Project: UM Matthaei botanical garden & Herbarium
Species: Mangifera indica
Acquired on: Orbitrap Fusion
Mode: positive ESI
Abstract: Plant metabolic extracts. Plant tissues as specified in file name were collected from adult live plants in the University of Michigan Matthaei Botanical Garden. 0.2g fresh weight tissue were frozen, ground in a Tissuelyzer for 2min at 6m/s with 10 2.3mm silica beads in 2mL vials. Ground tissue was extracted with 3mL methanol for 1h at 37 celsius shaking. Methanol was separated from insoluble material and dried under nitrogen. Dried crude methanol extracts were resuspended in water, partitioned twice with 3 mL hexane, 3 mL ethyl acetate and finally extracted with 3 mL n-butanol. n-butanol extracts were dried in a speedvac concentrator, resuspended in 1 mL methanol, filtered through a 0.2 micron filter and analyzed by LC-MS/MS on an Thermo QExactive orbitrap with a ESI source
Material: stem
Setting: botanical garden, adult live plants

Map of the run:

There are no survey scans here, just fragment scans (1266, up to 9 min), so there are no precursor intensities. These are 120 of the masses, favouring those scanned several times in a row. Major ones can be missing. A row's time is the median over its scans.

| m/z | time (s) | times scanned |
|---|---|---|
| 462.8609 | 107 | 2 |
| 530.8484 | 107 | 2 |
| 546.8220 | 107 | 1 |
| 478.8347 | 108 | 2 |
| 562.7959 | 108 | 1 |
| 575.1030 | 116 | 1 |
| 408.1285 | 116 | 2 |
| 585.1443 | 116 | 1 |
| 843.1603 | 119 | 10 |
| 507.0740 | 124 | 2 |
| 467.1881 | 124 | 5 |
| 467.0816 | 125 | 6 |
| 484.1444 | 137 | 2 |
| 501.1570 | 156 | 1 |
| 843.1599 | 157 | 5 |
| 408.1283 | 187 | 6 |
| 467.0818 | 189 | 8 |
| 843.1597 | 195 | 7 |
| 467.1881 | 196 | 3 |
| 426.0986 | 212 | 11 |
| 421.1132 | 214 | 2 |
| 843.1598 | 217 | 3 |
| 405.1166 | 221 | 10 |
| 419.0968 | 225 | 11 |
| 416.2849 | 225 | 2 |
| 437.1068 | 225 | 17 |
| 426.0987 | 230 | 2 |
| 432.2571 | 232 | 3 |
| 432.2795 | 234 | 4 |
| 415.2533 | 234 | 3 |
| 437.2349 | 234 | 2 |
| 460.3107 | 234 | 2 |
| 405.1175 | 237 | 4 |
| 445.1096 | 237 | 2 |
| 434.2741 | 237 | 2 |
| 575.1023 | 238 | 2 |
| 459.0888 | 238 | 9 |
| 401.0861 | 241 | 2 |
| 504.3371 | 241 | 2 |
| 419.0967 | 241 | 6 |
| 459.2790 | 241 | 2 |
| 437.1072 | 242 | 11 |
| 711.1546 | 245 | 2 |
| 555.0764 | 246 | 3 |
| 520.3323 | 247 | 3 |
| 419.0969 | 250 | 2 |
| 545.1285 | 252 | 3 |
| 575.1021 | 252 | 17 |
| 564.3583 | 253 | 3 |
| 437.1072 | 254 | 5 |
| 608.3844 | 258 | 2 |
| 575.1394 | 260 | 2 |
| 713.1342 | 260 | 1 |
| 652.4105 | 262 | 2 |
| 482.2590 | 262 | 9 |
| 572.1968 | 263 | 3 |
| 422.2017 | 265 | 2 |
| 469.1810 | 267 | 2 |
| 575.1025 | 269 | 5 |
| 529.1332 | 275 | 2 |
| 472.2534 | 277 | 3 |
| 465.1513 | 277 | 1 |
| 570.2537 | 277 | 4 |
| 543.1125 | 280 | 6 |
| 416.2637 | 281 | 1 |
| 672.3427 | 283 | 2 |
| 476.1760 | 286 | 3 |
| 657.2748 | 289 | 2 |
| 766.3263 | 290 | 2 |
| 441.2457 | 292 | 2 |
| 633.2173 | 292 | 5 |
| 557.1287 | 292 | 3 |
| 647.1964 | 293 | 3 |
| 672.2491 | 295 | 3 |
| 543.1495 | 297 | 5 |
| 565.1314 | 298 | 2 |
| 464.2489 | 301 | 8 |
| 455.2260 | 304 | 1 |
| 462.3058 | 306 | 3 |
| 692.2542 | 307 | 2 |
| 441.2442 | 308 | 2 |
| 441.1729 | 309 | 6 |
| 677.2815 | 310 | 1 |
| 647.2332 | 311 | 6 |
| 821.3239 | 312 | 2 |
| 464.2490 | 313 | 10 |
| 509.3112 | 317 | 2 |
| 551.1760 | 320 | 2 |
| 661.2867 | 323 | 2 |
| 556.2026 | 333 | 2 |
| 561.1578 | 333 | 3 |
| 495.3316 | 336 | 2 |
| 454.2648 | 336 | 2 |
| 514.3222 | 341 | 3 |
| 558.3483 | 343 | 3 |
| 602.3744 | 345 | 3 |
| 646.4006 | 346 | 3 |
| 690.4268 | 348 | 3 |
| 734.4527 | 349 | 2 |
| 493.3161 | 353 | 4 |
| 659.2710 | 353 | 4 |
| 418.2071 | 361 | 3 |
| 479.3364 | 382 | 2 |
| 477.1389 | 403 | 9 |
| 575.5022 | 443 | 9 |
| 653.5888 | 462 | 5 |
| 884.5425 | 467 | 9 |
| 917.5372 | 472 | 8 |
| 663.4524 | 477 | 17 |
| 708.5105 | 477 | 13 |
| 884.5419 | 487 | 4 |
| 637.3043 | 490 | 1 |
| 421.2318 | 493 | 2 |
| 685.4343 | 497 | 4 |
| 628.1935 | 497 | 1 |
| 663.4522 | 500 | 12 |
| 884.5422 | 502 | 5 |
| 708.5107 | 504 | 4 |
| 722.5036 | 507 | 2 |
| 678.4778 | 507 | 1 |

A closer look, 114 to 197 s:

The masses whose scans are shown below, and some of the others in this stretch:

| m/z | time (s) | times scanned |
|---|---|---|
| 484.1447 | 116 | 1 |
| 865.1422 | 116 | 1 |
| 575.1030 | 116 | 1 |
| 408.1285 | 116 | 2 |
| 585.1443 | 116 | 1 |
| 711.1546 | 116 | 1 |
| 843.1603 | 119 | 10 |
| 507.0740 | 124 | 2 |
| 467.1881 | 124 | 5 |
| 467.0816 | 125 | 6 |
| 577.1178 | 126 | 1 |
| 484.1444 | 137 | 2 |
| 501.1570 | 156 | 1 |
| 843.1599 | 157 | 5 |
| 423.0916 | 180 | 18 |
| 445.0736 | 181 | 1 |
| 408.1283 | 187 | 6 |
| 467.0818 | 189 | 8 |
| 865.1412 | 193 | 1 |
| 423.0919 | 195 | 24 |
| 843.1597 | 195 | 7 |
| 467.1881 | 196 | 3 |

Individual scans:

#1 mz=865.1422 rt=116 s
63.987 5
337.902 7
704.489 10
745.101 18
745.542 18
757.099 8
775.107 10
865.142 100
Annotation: Best ion formula, uncertain: C38H34NaO22+. This ion alone may not settle the call.

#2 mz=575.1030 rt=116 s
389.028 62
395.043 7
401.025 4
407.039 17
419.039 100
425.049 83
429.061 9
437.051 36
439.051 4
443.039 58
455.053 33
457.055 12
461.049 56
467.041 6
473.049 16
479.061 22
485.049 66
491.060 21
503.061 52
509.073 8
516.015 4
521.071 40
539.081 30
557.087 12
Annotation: Losses from the precursor: 2 H2O to 539.081, 3 H2O to 521.071. No formula scored well. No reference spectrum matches.

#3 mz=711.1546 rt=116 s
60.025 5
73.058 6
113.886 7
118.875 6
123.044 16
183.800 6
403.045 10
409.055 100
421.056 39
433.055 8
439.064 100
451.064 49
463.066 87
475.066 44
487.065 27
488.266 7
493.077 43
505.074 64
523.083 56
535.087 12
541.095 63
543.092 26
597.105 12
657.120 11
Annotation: Ion C34H31O17+, likely [M+H]+ of C34H30O17; structure open.
Assigned peaks:
123.044 = C7H7O2+
409.055 = C21H13O9+
421.056 = C22H13O9+
433.055 = C23H13O9+
439.064 = C22H15O10+
463.066 = C24H15O10+
475.066 = C25H15O10+
487.065 = C26H15O10+
493.077 = C25H17O11+
535.087 = C27H19O12+
543.092 = C29H19O11+

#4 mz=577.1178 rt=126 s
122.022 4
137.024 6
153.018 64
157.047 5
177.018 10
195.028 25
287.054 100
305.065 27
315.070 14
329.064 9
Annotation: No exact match. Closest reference: a known compound, O=C(OC1C(c2c(O)cc(O)c(C(=O)c3ccc(O)cc3)c2O)OC(CO)C(O)C1O)c1cc(O)c(O)c(O)c1 ([M+H]+ 561.1239), shifted by +15.9949 (+O). 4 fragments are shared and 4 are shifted. So [M+H]+ of C26H24O15. Most simply an extra oxygen (hydroxylated or oxidized form), position undetermined. The link is tentative.
Assigned peaks:
137.024 = C7H5O3+
153.018 = C7H5O4+
177.018 = C9H5O4+
195.028 = C9H7O5+
287.054 = C15H11O6+
305.065 = C15H13O7+

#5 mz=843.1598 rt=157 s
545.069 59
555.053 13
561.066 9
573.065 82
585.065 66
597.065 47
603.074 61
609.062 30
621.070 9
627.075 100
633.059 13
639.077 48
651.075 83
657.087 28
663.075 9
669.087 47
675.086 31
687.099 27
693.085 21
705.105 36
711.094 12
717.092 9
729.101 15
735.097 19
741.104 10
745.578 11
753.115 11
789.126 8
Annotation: Best ion formula, uncertain: C38H35O22+.

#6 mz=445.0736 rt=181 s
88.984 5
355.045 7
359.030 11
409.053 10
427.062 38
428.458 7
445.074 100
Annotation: The ion is C19H18NaO11+. This ion alone may not settle the call.

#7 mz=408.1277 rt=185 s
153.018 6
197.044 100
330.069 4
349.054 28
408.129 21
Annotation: Ion C19H22NO9+, likely [M]+ of C19H22NO9; structure open.
Possible structures for C19H22NO9 [M]+ (probability):
C[N+](C)(C)CCOC(=O)c1cc(O)c(O)c(OC(=O)c2cc(O)c(O)c(O)c2)c1 (in silico): 0.12
C[N+](C)(C)CCOC(=O)c1cc(O)c(OC(=O)c2cc(O)c(O)c(O)c2)c(O)c1 (in silico): 0.06
none of these: 0.82
Assigned peaks:
153.018 = C7H5O4+
197.044 = C9H9O5+
349.054 = C16H13O9+ (C3H9N lost)
408.129 = precursor

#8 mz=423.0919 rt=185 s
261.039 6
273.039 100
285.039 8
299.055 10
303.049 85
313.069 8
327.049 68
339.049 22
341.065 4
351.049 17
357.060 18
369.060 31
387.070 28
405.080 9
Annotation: C19H18O11, seen as [M+H]+. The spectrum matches Mangiferin, O=c1c2cc(O)c(O)cc2oc2cc(O)c(C3OC(CO)C(O)C(O)C3O)c(O)c12 (MSI level 2). Class: Organoheterocyclic compounds > Benzopyrans.
Assigned peaks:
261.039 = C13H9O6+
273.039 = C14H9O6+
285.039 = C15H9O6+
299.055 = C16H11O6+
303.049 = C15H11O7+
327.049 = C17H11O7+
339.049 = C18H11O7+
341.065 = C18H13O7+
351.049 = C19H11O7+
357.060 = C18H13O8+
369.060 = C19H13O8+ (3 H2O lost)
387.070 = C19H15O9+ (2 H2O lost)

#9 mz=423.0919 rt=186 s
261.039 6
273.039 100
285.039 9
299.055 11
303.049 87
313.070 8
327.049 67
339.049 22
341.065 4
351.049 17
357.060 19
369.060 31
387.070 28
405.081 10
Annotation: Level 2: Mangiferin | C19H18O11 | [M+H]+ | O=c1c2cc(O)c(O)cc2oc2cc(O)c(C3OC(CO)C(O)C(O)C3O)c(O)c12. Compound class: Organoheterocyclic compounds / Benzopyrans.
Assigned peaks:
261.039 = C13H9O6+
273.039 = C14H9O6+
285.039 = C15H9O6+
299.055 = C16H11O6+
303.049 = C15H11O7+
313.070 = C17H13O6+
327.049 = C17H11O7+
339.049 = C18H11O7+
341.065 = C18H13O7+
351.049 = C19H11O7+
357.060 = C18H13O8+
369.060 = C19H13O8+ (3 H2O lost)
387.070 = C19H15O9+ (2 H2O lost)
405.081 = C19H17O10+ (H2O lost)

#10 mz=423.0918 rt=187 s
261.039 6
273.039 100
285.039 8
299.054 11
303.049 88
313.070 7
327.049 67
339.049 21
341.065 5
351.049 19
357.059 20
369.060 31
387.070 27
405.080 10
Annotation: Neutral formula C19H18O11 ([M+H]+); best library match Mangiferin, SMILES O=c1c2cc(O)c(O)cc2oc2cc(O)c(C3OC(CO)C(O)C(O)C3O)c(O)c12.
Assigned peaks:
261.039 = C13H9O6+
273.039 = C14H9O6+
285.039 = C15H9O6+
299.054 = C16H11O6+
303.049 = C15H11O7+
313.070 = C17H13O6+
327.049 = C17H11O7+
339.049 = C18H11O7+
341.065 = C18H13O7+
351.049 = C19H11O7+
357.059 = C18H13O8+
369.060 = C19H13O8+ (3 H2O lost)
387.070 = C19H15O9+ (2 H2O lost)
405.080 = C19H17O10+ (H2O lost)

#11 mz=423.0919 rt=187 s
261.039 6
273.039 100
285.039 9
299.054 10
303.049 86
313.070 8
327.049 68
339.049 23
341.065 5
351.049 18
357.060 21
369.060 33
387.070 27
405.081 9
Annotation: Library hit: Mangiferin; C19H18O11; [M+H]+; O=c1c2cc(O)c(O)cc2oc2cc(O)c(C3OC(CO)C(O)C(O)C3O)c(O)c12. Belongs to Benzopyrans.
Assigned peaks:
261.039 = C13H9O6+
273.039 = C14H9O6+
285.039 = C15H9O6+
299.054 = C16H11O6+
303.049 = C15H11O7+
313.070 = C17H13O6+
327.049 = C17H11O7+
339.049 = C18H11O7+
341.065 = C18H13O7+
351.049 = C19H11O7+
357.060 = C18H13O8+
369.060 = C19H13O8+ (3 H2O lost)
387.070 = C19H15O9+ (2 H2O lost)
405.081 = C19H17O10+ (H2O lost)

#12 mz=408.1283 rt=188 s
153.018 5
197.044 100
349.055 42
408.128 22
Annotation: Ion C19H22NO9+, likely [M]+ of C19H22NO9; structure open. Class: Depsides and depsidones.
Possible structures for C19H22NO9 [M]+ (probability):
C[N+](C)(C)CCOC(=O)c1cc(O)c(O)c(OC(=O)c2cc(O)c(O)c(O)c2)c1 (in silico): 0.12
C[N+](C)(C)CCOC(=O)c1cc(O)c(OC(=O)c2cc(O)c(O)c(O)c2)c(O)c1 (in silico): 0.06
none of these: 0.82
Assigned peaks:
153.018 = C7H5O4+
197.044 = C9H9O5+
349.055 = C16H13O9+ (C3H9N lost)
408.128 = precursor

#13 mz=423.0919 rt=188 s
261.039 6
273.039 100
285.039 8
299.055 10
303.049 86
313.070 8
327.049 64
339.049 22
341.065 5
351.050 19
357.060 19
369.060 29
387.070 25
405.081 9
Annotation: Putatively Mangiferin (C19H18O11, [M+H]+): O=c1c2cc(O)c(O)cc2oc2cc(O)c(C3OC(CO)C(O)C(O)C3O)c(O)c12. Class: Organoheterocyclic compounds / Benzopyrans.
Assigned peaks:
261.039 = C13H9O6+
273.039 = C14H9O6+
285.039 = C15H9O6+
299.055 = C16H11O6+
303.049 = C15H11O7+
313.070 = C17H13O6+
327.049 = C17H11O7+
339.049 = C18H11O7+
341.065 = C18H13O7+
351.050 = C19H11O7+
357.060 = C18H13O8+
369.060 = C19H13O8+ (3 H2O lost)
387.070 = C19H15O9+ (2 H2O lost)
405.081 = C19H17O10+ (H2O lost)

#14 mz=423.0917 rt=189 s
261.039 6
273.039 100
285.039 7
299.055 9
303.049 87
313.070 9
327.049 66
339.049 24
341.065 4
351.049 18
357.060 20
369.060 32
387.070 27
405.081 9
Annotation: Mangiferin, C19H18O11, [M+H]+, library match (level 2). SMILES c12c(O)c(C3OC(CO)C(O)C(O)C3O)c(O)cc1oc1cc(O)c(O)cc1c2=O.
Assigned peaks:
261.039 = C13H9O6+
273.039 = C14H9O6+
285.039 = C15H9O6+
299.055 = C16H11O6+
303.049 = C15H11O7+
313.070 = C17H13O6+
327.049 = C17H11O7+
339.049 = C18H11O7+
341.065 = C18H13O7+
351.049 = C19H11O7+
357.060 = C18H13O8+
369.060 = C19H13O8+ (3 H2O lost)
387.070 = C19H15O9+ (2 H2O lost)
405.081 = C19H17O10+ (H2O lost)

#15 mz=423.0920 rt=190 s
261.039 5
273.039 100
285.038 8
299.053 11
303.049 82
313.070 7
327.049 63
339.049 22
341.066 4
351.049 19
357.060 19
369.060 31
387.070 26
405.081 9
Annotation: Putatively Mangiferin (C19H18O11, [M+H]+): O=c1c2cc(O)c(O)cc2oc2cc(O)c(C3OC(CO)C(O)C(O)C3O)c(O)c12 Isomers are not excluded.
Assigned peaks:
261.039 = C13H9O6+
273.039 = C14H9O6+
285.038 = C15H9O6+
303.049 = C15H11O7+
313.070 = C17H13O6+
327.049 = C17H11O7+
339.049 = C18H11O7+
341.066 = C18H13O7+
351.049 = C19H11O7+
357.060 = C18H13O8+
369.060 = C19H13O8+ (3 H2O lost)
387.070 = C19H15O9+ (2 H2O lost)
405.081 = C19H17O10+ (H2O lost)

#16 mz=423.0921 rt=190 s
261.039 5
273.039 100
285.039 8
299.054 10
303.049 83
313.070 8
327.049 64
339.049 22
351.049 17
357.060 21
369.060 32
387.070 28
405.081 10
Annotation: [M+H]+, C19H18O11, O=c1c2cc(O)c(O)cc2oc2cc(O)c(C3OC(CO)C(O)C(O)C3O)c(O)c12, Mangiferin [level 2].
Assigned peaks:
261.039 = C13H9O6+
273.039 = C14H9O6+
285.039 = C15H9O6+
303.049 = C15H11O7+
313.070 = C17H13O6+
327.049 = C17H11O7+
339.049 = C18H11O7+
351.049 = C19H11O7+
357.060 = C18H13O8+
369.060 = C19H13O8+ (3 H2O lost)
387.070 = C19H15O9+ (2 H2O lost)
405.081 = C19H17O10+ (H2O lost)

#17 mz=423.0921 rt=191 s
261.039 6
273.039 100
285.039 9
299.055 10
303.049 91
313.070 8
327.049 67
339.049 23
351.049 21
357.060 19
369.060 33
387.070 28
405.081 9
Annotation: [M+H]+, C19H18O11, O=c1c2cc(O)c(O)cc2oc2cc(O)c(C3OC(CO)C(O)C(O)C3O)c(O)c12, Mangiferin [level 2]. Compound class: Benzopyrans.
Assigned peaks:
261.039 = C13H9O6+
273.039 = C14H9O6+
285.039 = C15H9O6+
299.055 = C16H11O6+
303.049 = C15H11O7+
313.070 = C17H13O6+
327.049 = C17H11O7+
339.049 = C18H11O7+
351.049 = C19H11O7+
357.060 = C18H13O8+
369.060 = C19H13O8+ (3 H2O lost)
387.070 = C19H15O9+ (2 H2O lost)
405.081 = C19H17O10+ (H2O lost)

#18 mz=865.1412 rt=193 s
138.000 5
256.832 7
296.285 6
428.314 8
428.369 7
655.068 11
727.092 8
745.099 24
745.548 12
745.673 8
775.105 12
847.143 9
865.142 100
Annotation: Best ion formula, uncertain: C38H34NaO22+.

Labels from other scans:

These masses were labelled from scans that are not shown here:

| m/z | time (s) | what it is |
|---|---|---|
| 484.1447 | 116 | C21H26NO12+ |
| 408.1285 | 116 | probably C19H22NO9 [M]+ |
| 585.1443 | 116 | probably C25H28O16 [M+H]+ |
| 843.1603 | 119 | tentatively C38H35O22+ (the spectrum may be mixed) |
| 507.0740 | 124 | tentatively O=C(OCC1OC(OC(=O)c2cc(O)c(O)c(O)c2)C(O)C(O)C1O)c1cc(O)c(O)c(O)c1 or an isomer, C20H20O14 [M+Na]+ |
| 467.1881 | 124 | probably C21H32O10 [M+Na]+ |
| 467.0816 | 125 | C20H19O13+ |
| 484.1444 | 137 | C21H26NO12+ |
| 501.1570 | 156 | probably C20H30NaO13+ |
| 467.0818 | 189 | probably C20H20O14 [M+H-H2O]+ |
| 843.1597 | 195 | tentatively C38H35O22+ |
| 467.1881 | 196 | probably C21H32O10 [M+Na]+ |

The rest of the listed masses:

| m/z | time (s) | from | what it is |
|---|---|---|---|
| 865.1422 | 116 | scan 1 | tentatively C38H34NaO22+ |
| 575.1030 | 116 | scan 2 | unknown |
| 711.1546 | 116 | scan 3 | probably C34H30O17 [M+H]+ |
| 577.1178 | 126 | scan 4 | probably C26H24O15 [M+H]+ |
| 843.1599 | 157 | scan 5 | tentatively C38H35O22+ |
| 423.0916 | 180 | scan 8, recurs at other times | putatively Mangiferin, C19H18O11 [M+H]+ (perhaps background, or a peak's tail) |
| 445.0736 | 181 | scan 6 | probably C19H18NaO11+ |
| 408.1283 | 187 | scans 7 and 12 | probably C19H22NO9 [M]+ |
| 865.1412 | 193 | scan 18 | tentatively C38H34NaO22+ |
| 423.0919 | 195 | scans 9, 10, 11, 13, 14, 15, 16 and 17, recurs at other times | putatively Mangiferin, C19H18O11 [M+H]+ (perhaps background, or a peak's tail) |